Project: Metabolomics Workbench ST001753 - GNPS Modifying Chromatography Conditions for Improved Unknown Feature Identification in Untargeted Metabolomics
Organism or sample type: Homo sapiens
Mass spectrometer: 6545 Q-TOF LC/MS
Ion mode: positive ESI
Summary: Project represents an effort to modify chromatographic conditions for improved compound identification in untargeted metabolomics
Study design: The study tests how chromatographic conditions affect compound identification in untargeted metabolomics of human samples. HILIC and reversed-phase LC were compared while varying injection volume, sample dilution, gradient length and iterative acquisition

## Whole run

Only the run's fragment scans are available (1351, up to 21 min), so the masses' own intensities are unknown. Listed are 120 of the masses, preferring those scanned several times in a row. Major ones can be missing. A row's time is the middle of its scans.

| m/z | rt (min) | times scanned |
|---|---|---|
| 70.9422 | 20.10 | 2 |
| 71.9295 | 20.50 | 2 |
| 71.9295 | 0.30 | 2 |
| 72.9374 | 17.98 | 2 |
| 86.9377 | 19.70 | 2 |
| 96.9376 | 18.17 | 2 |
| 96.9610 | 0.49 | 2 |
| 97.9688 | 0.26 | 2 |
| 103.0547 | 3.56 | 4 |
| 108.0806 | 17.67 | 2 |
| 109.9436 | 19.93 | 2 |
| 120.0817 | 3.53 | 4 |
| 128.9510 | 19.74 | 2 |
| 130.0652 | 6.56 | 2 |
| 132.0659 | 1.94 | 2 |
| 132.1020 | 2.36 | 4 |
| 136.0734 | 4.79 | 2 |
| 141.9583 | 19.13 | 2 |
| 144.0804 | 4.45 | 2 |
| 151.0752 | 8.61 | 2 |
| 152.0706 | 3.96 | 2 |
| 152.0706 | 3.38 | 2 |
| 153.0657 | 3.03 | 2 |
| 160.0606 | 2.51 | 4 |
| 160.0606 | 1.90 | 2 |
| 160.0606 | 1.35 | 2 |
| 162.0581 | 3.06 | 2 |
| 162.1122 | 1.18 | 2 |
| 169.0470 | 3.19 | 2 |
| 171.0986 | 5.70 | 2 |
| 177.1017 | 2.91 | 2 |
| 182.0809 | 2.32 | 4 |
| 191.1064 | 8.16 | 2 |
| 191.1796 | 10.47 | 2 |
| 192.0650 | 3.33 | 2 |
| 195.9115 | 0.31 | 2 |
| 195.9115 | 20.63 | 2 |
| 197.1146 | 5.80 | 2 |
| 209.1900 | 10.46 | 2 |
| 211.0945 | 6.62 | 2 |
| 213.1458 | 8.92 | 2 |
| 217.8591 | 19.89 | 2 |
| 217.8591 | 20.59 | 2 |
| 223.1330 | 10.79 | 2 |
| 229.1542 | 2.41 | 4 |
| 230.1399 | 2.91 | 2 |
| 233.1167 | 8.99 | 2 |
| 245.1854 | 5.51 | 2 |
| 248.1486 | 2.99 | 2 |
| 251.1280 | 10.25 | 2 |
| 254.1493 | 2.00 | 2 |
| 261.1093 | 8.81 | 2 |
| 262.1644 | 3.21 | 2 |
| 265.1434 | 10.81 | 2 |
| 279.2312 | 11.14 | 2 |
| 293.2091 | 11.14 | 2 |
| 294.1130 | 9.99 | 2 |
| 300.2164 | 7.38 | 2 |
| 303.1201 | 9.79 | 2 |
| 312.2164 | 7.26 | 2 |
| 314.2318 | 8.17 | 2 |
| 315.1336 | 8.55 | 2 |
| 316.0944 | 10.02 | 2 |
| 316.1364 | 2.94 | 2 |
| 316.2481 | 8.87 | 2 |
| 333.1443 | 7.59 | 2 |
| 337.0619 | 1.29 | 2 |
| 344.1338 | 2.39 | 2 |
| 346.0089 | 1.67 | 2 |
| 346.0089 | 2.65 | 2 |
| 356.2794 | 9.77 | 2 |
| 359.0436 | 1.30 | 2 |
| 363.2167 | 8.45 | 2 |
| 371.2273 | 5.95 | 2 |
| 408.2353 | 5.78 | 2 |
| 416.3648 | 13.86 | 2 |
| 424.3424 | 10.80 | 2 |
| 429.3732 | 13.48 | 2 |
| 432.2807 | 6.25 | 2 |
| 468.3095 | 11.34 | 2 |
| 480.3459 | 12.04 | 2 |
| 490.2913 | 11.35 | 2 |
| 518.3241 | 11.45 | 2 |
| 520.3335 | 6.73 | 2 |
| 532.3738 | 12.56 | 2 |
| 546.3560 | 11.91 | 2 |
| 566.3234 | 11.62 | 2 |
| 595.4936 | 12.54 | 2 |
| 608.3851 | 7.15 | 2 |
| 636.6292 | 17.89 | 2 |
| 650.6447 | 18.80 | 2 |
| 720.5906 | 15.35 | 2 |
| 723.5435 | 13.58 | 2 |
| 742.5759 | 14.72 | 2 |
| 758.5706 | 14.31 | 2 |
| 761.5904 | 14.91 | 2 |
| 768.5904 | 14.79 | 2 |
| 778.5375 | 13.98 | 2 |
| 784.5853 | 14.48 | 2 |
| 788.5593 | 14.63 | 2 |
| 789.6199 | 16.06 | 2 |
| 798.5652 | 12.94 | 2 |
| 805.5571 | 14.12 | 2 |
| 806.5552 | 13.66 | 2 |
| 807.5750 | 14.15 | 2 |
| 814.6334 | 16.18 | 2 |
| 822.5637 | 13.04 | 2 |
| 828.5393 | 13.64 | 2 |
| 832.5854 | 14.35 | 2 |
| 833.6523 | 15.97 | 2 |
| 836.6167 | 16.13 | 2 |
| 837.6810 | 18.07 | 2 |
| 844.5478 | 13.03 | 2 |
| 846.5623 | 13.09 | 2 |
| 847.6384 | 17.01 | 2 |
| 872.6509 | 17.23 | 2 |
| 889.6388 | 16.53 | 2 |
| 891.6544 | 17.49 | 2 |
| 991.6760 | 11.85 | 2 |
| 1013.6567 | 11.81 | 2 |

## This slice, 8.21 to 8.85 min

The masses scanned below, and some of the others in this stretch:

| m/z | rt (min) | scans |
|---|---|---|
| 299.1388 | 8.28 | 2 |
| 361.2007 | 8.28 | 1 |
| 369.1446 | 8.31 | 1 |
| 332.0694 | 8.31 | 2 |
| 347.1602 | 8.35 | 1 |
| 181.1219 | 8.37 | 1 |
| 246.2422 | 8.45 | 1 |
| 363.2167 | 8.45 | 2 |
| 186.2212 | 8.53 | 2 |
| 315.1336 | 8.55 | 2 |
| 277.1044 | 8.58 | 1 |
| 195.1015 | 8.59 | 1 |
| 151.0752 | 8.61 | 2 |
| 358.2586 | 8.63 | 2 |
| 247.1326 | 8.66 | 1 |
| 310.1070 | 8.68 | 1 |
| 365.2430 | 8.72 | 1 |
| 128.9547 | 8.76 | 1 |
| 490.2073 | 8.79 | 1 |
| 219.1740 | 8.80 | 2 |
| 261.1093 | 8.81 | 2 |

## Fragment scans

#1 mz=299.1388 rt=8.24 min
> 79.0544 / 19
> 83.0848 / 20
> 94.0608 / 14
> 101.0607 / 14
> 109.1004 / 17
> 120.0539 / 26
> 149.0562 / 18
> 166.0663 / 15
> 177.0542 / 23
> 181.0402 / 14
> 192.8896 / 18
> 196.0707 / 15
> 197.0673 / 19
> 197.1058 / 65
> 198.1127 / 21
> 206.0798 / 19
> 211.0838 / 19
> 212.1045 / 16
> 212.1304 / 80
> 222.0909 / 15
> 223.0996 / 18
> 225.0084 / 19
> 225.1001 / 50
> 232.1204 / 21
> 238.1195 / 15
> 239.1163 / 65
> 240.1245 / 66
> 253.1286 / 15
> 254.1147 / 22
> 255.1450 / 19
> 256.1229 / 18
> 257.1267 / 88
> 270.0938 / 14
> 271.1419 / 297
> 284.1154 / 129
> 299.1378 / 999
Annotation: Ion formula probably C17H19N2O3+. This scan alone may not settle the call.

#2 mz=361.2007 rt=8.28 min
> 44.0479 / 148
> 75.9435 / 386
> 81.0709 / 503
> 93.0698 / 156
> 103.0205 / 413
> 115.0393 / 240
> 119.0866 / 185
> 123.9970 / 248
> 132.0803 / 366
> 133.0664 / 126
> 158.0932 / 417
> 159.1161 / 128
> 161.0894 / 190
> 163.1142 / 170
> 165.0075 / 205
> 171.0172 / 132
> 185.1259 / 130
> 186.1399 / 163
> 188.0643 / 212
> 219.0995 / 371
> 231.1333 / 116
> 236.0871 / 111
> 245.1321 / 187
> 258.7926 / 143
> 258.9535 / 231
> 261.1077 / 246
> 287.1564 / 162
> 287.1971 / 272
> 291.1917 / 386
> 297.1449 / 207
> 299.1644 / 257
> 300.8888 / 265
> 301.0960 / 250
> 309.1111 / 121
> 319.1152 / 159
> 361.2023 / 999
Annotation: Ion formula probably C21H29O5+.

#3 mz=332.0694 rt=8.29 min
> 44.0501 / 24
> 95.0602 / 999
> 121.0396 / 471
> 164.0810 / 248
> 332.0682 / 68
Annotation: C15H13N3O4S, seen as [M+H]+. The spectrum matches Piroxicam, CN1C(C(=O)Nc2ccccn2)=C(O)c2ccccc2S1(=O)=O (MSI level 2). Ambiguous: COC(=O)Nc1nc2ccc(S(=O)(=O)c3ccccc3)cc2[nH]1 fits too. Compound class: Organoheterocyclic compounds > Benzothiazines.
Peaks: 332.0682 C15H14N3O4S+ (precursor); 164.0810 C8H10N3O+; 121.0396 C6H5N2O+; 95.0602 C5H7N2+; 44.0501 C2H6N+

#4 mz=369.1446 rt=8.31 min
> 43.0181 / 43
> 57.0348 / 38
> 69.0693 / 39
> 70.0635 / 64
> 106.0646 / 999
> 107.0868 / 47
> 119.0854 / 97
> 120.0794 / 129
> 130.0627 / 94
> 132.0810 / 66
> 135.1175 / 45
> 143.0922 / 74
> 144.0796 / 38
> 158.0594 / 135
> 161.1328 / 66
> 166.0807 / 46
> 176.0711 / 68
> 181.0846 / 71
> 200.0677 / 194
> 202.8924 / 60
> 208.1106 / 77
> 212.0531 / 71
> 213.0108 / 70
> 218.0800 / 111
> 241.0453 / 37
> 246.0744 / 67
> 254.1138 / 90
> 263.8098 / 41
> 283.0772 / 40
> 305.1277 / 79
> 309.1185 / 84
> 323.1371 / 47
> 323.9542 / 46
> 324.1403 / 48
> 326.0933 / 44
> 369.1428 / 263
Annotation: Ion C20H21N2O5+, likely [M+H]+ of C20H20N2O5; structure open. Class: Carboxylic acids and derivatives.
Peaks: 369.1428 C20H21N2O5+ (precursor); 323.1371 C19H19N2O3+ (loss of CH2O2); 305.1277 C19H17N2O2+ (loss of CH2O2 + H2O); 218.0800 C12H12NO3+; 200.0677 C9H12O5+•; 176.0711 C10H10NO2+; 161.1328 C12H17+; 158.0594 C10H8NO+; 135.1175 C10H15+; 132.0810 C9H10N+; 119.0854 C9H11+; 106.0646 C7H8N+; 43.0181 C2H3O+
Possible structures for C20H20N2O5 [M+H]+ (probability): O=C(O)CC(N=Cc1ccccc1)C(=O)NC(Cc1ccccc1)C(=O)O (in silico) 13%; O=C(O)CC1NC(c2ccccc2)N(C(Cc2ccccc2)C(=O)O)C1=O (in silico) 5%; other 82%

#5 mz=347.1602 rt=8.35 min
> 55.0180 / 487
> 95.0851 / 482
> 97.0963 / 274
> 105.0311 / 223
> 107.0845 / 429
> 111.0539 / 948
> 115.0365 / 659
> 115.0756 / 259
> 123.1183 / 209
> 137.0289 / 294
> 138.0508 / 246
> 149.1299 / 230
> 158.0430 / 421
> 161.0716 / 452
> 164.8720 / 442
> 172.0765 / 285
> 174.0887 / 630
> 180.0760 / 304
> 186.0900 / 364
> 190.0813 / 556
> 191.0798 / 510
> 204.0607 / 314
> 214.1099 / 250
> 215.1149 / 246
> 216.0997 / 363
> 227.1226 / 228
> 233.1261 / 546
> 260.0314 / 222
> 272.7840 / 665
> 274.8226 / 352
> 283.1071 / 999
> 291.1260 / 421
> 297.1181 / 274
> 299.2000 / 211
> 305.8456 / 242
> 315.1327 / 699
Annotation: Ion formula probably C18H23N2O5+.

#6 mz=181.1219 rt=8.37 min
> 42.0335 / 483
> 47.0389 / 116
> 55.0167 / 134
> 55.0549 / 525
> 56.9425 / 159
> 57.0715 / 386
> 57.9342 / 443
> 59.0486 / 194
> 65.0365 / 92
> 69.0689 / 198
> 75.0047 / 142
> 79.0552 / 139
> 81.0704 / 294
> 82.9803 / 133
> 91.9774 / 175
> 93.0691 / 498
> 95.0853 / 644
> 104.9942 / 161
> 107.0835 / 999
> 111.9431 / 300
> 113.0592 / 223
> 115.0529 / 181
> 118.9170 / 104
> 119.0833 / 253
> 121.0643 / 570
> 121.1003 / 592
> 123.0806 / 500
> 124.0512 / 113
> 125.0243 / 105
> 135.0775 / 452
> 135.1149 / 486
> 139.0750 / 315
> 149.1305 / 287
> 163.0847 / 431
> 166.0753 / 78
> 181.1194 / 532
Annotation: Losses from the precursor: C3H6 to 139.0750, C2H4O2 to 121.1003, C5H8 to 113.0592. Small ions: 123.0806 C8H11O+, 121.1003 C9H13+, 95.0853 C7H11+, 93.0691 C7H9+, 81.0704 C6H9+, 59.0486 C3H7O+, 55.0549 C4H7+.

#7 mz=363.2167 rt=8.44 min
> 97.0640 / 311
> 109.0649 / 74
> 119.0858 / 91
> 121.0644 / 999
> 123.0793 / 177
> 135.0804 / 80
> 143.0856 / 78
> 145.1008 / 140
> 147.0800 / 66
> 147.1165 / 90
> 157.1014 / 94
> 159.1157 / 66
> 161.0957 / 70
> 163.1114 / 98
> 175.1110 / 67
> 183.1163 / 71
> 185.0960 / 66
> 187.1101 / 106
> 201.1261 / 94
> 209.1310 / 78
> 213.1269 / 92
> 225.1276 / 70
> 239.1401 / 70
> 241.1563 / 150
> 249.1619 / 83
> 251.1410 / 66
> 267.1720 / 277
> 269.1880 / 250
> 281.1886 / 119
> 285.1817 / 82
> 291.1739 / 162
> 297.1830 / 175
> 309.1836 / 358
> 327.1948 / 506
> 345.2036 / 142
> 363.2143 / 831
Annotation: C21H30O5, seen as [M+H]+. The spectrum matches Hydrocortisone, CC12CCC(=O)C=C1CCC1C2C(O)CC2(C)C1CCC2(O)C(=O)CO (MSI level 2).
Peaks: 363.2143 C21H31O5+ (precursor); 327.1948 C21H27O3+ (loss of 2 H2O); 309.1836 C21H25O2+ (loss of 3 H2O); 297.1830 C20H25O2+; 291.1739 C21H23O+; 281.1886 C20H25O+; 213.1269 C15H17O+; 201.1261 C14H17O+; 185.0960 C13H13O+; 183.1163 C14H15+; 175.1110 C12H15O+; 163.1114 C11H15O+; 161.0957 C11H13O+; 159.1157 C12H15+; 157.1014 C12H13+; 147.1165 C11H15+; 147.0800 C10H11O+; 145.1008 C11H13+; 143.0856 C11H11+; 135.0804 C9H11O+; 123.0793 C8H11O+; 121.0644 C8H9O+; 119.0858 C9H11+; 109.0649 C7H9O+; 97.0640 C6H9O+

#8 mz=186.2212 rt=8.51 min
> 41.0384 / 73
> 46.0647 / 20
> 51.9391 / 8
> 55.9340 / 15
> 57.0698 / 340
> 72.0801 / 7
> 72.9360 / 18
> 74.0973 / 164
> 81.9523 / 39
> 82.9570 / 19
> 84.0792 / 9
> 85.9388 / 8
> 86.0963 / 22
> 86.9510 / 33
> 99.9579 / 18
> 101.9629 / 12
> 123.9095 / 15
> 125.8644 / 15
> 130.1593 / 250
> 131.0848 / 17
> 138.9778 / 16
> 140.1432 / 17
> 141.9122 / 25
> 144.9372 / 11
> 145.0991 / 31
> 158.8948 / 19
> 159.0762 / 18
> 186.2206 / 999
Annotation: Ion formula probably C12H28N+. This spectrum alone may not be enough to confirm it.
Peaks: 186.2206 C12H28N+ (precursor); 130.1593 C8H20N+ (loss of C4H8); 86.0963 C5H12N+; 57.0698 C4H9+; 46.0647 C2H8N+; 41.0384 C3H5+

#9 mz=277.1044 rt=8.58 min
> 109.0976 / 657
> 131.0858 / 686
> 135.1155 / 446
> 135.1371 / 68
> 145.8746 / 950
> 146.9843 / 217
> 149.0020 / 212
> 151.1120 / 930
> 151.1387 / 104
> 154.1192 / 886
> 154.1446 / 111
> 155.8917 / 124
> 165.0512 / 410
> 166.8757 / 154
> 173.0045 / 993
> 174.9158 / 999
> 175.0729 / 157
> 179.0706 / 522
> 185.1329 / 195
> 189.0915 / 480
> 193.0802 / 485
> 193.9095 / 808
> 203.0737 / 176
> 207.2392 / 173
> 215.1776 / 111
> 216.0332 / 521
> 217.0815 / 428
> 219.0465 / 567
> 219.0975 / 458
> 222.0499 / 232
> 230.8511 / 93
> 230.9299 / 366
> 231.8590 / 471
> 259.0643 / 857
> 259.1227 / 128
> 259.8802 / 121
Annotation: Small ions: 151.1120 C10H15O+, 131.0858 C10H11+.

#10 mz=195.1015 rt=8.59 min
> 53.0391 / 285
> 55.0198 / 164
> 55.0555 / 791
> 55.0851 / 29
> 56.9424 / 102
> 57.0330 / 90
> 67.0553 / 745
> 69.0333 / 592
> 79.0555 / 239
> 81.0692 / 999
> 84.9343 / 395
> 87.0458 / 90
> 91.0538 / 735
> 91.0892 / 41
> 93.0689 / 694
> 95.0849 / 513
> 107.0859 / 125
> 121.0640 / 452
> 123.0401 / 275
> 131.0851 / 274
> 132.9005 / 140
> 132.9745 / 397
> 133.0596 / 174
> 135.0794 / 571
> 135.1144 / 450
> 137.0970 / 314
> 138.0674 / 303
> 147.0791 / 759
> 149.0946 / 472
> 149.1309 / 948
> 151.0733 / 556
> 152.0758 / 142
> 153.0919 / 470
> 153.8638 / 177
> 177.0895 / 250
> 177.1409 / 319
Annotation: The ion is C11H15O3+.

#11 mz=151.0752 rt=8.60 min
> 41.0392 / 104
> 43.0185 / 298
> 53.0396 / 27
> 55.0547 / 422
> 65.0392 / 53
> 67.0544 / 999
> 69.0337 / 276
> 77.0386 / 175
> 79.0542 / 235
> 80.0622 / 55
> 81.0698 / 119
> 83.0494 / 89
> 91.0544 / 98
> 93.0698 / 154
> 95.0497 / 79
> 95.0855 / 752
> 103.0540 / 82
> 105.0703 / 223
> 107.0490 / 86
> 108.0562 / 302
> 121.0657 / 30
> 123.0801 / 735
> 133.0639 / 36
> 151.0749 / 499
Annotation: The ion is C9H11O2+.
Peaks: 151.0749 C9H11O2+ (precursor); 123.0801 C8H11O+ (loss of CO); 108.0562 C7H8O+•; 107.0490 C7H7O+ (loss of C2H4O); 105.0703 C8H9+ (loss of CH2O2); 103.0540 C8H7+ (loss of CH4O2); 95.0855 C7H11+ (loss of C2O2); 95.0497 C6H7O+ (loss of C3H4O); 93.0698 C7H9+ (loss of C2H2O2); 91.0544 C7H7+ (loss of C2H4O2); 83.0494 C5H7O+ (loss of C4H4O); 81.0698 C6H9+ (loss of C3H2O2); 79.0542 C6H7+ (loss of C3H4O2); 77.0386 C6H5+ (loss of C3H6O2); 69.0337 C4H5O+ (loss of C5H6O); 67.0544 C5H7+ (loss of C4H4O2); 65.0392 C5H5+ (loss of C4H6O2); 55.0547 C4H7+ (loss of C5H4O2); 43.0185 C2H3O+; 41.0392 C3H5+

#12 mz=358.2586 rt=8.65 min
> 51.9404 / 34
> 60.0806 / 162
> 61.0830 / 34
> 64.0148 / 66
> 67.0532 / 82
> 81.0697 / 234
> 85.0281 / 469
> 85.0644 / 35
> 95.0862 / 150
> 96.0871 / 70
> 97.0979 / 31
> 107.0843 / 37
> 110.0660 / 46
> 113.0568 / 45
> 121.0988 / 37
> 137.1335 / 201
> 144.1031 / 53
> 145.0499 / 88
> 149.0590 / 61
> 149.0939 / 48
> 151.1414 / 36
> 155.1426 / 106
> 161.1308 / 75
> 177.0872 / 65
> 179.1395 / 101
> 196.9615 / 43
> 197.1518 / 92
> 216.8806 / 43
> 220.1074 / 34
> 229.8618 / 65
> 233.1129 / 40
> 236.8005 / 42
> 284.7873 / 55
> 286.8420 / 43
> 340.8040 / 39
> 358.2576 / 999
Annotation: acylcarnitine; CAR 12:1;O; C19H35NO5; [M+H]+.
Peaks: 358.2576 C19H36NO5+ (precursor); 155.1426 C10H19O+; 149.0590 C9H9O2+; 145.0499 C6H9O4+; 95.0862 C7H11+; 85.0644 C5H9O+; 85.0281 C4H5O2+; 81.0697 C6H9+; 67.0532 C5H7+; 60.0806 C3H10N+

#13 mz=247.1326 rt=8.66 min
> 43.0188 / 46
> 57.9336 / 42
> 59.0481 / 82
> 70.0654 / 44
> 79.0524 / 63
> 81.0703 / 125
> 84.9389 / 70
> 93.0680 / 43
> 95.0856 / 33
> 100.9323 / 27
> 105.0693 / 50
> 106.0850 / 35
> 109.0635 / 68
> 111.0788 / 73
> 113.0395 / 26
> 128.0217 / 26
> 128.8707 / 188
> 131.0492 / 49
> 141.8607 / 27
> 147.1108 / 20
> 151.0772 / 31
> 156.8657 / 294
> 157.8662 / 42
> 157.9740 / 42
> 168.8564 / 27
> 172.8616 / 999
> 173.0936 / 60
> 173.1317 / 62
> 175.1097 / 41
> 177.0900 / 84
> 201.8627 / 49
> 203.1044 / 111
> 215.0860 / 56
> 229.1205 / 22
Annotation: Ion formula probably C15H19O3+. Some main peaks are unassigned, so the spectrum may be mixed.

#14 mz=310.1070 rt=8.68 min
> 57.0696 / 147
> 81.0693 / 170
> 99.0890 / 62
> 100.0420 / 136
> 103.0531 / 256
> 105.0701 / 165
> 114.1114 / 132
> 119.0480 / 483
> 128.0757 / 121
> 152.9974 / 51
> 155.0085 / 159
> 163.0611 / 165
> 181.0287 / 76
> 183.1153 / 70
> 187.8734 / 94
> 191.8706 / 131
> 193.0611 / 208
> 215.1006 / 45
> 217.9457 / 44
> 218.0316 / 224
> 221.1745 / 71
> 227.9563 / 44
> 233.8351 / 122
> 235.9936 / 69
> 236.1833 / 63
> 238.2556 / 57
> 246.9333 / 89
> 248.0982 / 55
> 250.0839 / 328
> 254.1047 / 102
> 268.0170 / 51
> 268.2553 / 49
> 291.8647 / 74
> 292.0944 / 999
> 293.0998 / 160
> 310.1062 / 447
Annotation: Ion formula probably C18H16NO4+. This scan alone may not settle the call.

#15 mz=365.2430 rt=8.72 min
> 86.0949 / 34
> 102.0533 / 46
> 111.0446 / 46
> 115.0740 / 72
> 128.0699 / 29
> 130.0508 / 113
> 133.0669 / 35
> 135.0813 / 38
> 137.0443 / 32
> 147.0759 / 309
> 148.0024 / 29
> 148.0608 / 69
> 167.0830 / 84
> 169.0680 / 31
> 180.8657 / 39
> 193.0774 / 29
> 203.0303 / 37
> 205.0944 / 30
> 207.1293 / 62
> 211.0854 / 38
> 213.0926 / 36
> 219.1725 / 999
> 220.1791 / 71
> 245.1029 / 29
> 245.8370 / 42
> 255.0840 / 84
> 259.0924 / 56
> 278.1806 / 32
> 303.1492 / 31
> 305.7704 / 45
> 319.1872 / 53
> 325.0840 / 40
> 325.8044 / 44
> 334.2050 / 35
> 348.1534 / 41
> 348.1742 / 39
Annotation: Ion C20H33N2O4+, likely [M+H]+ of C20H32N2O4; structure open.

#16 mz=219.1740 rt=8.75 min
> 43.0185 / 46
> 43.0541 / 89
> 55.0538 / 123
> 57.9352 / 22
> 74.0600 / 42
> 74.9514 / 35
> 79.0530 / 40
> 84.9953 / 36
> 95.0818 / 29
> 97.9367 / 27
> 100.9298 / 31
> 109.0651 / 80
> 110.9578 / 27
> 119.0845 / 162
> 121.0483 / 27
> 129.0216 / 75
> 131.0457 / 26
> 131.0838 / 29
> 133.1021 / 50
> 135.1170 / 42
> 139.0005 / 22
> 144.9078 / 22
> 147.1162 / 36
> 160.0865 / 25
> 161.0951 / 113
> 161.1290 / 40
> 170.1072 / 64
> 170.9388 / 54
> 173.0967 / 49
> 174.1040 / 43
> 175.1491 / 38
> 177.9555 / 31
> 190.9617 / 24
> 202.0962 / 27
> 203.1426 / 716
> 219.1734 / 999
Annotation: The ion is C15H23O+.
Peaks: 219.1734 C15H23O+ (precursor); 203.1426 C14H19O+ (loss of CH4); 161.0951 C11H13O+ (loss of C4H10); 147.1162 C11H15+ (loss of C4H8O); 135.1170 C10H15+ (loss of C5H8O); 119.0845 C9H11+; 109.0651 C7H9O+; 55.0538 C4H7+; 43.0541 C3H7+; 43.0185 C2H3O+

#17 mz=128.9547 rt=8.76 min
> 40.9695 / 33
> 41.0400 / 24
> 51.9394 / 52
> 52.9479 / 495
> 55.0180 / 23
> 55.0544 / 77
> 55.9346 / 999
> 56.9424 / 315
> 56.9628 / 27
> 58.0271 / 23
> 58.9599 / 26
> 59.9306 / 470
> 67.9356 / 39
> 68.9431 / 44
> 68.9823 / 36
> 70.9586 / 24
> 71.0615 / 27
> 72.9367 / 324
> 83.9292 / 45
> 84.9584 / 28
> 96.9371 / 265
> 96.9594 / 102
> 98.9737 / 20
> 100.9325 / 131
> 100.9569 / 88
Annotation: Likely inorganic or metal-containing ion.

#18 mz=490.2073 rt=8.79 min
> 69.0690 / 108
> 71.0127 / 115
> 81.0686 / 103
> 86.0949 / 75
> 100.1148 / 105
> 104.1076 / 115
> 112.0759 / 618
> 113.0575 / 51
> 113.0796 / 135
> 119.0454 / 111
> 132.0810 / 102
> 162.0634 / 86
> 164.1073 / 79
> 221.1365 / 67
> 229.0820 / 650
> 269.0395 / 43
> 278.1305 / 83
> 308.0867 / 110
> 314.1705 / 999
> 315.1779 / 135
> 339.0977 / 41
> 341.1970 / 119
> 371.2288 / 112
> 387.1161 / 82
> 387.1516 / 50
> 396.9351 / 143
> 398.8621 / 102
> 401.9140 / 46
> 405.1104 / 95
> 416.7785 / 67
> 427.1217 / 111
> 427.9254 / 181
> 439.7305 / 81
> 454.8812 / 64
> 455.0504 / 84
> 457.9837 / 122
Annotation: Ion formula probably C25H32NO9+.
Peaks: 341.1970 C21H27NO3+•; 314.1705 C16H26O6+•; 164.1073 C10H14NO+; 132.0810 C9H10N+; 112.0759 C6H10NO+; 104.1076 C5H14NO+; 71.0127 C3H3O2+; 69.0690 C5H9+

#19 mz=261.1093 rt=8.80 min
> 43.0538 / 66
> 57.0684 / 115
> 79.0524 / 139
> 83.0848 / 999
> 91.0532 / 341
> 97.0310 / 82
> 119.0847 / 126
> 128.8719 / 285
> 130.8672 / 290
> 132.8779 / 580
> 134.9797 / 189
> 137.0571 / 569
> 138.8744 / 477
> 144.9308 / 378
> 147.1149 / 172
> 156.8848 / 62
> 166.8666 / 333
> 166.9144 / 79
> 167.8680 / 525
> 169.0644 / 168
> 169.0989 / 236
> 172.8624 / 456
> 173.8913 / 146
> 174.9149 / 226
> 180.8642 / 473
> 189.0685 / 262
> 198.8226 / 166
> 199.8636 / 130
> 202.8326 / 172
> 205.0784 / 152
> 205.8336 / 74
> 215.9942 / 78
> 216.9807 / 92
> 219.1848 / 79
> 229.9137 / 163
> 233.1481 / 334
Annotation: Ion formula probably C13H18NaO4+. Some main peaks are unassigned, so the spectrum may be mixed.

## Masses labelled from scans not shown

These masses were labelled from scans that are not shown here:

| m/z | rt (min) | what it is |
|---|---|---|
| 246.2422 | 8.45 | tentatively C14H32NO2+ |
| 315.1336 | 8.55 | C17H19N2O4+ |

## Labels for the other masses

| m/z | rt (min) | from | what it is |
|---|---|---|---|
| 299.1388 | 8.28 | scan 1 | tentatively C17H19N2O3+ |
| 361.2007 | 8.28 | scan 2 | tentatively C21H29O5+ |
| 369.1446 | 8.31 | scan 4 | probably C20H20N2O5 [M+H]+ |
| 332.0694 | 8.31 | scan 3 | putatively Piroxicam or an isomer, C15H13N3O4S [M+H]+ |
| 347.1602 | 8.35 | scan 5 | tentatively C18H23N2O5+ |
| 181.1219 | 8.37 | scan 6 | unknown |
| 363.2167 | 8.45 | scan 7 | putatively Hydrocortisone, C21H30O5 [M+H]+ |
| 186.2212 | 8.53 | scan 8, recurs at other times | tentatively C12H28N+ (perhaps background, or a peak's tail) |
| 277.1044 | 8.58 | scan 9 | unknown |
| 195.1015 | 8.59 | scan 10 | probably C11H15O3+ |
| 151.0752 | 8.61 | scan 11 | C9H11O2+ |
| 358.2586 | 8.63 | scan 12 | CAR 12:1;O, C19H35NO5 [M+H]+ |
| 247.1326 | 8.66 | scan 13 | tentatively C15H19O3+ (the spectrum may be mixed) |
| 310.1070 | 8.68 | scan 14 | tentatively C18H16NO4+ |
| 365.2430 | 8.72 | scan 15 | probably C20H32N2O4 [M+H]+ |
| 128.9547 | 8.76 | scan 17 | probably an inorganic or metal-containing ion |
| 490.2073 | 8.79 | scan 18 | tentatively C25H32NO9+ |
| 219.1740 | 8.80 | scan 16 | C15H23O+ |
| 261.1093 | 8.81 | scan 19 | tentatively C13H18NaO4+ (the spectrum may be mixed) |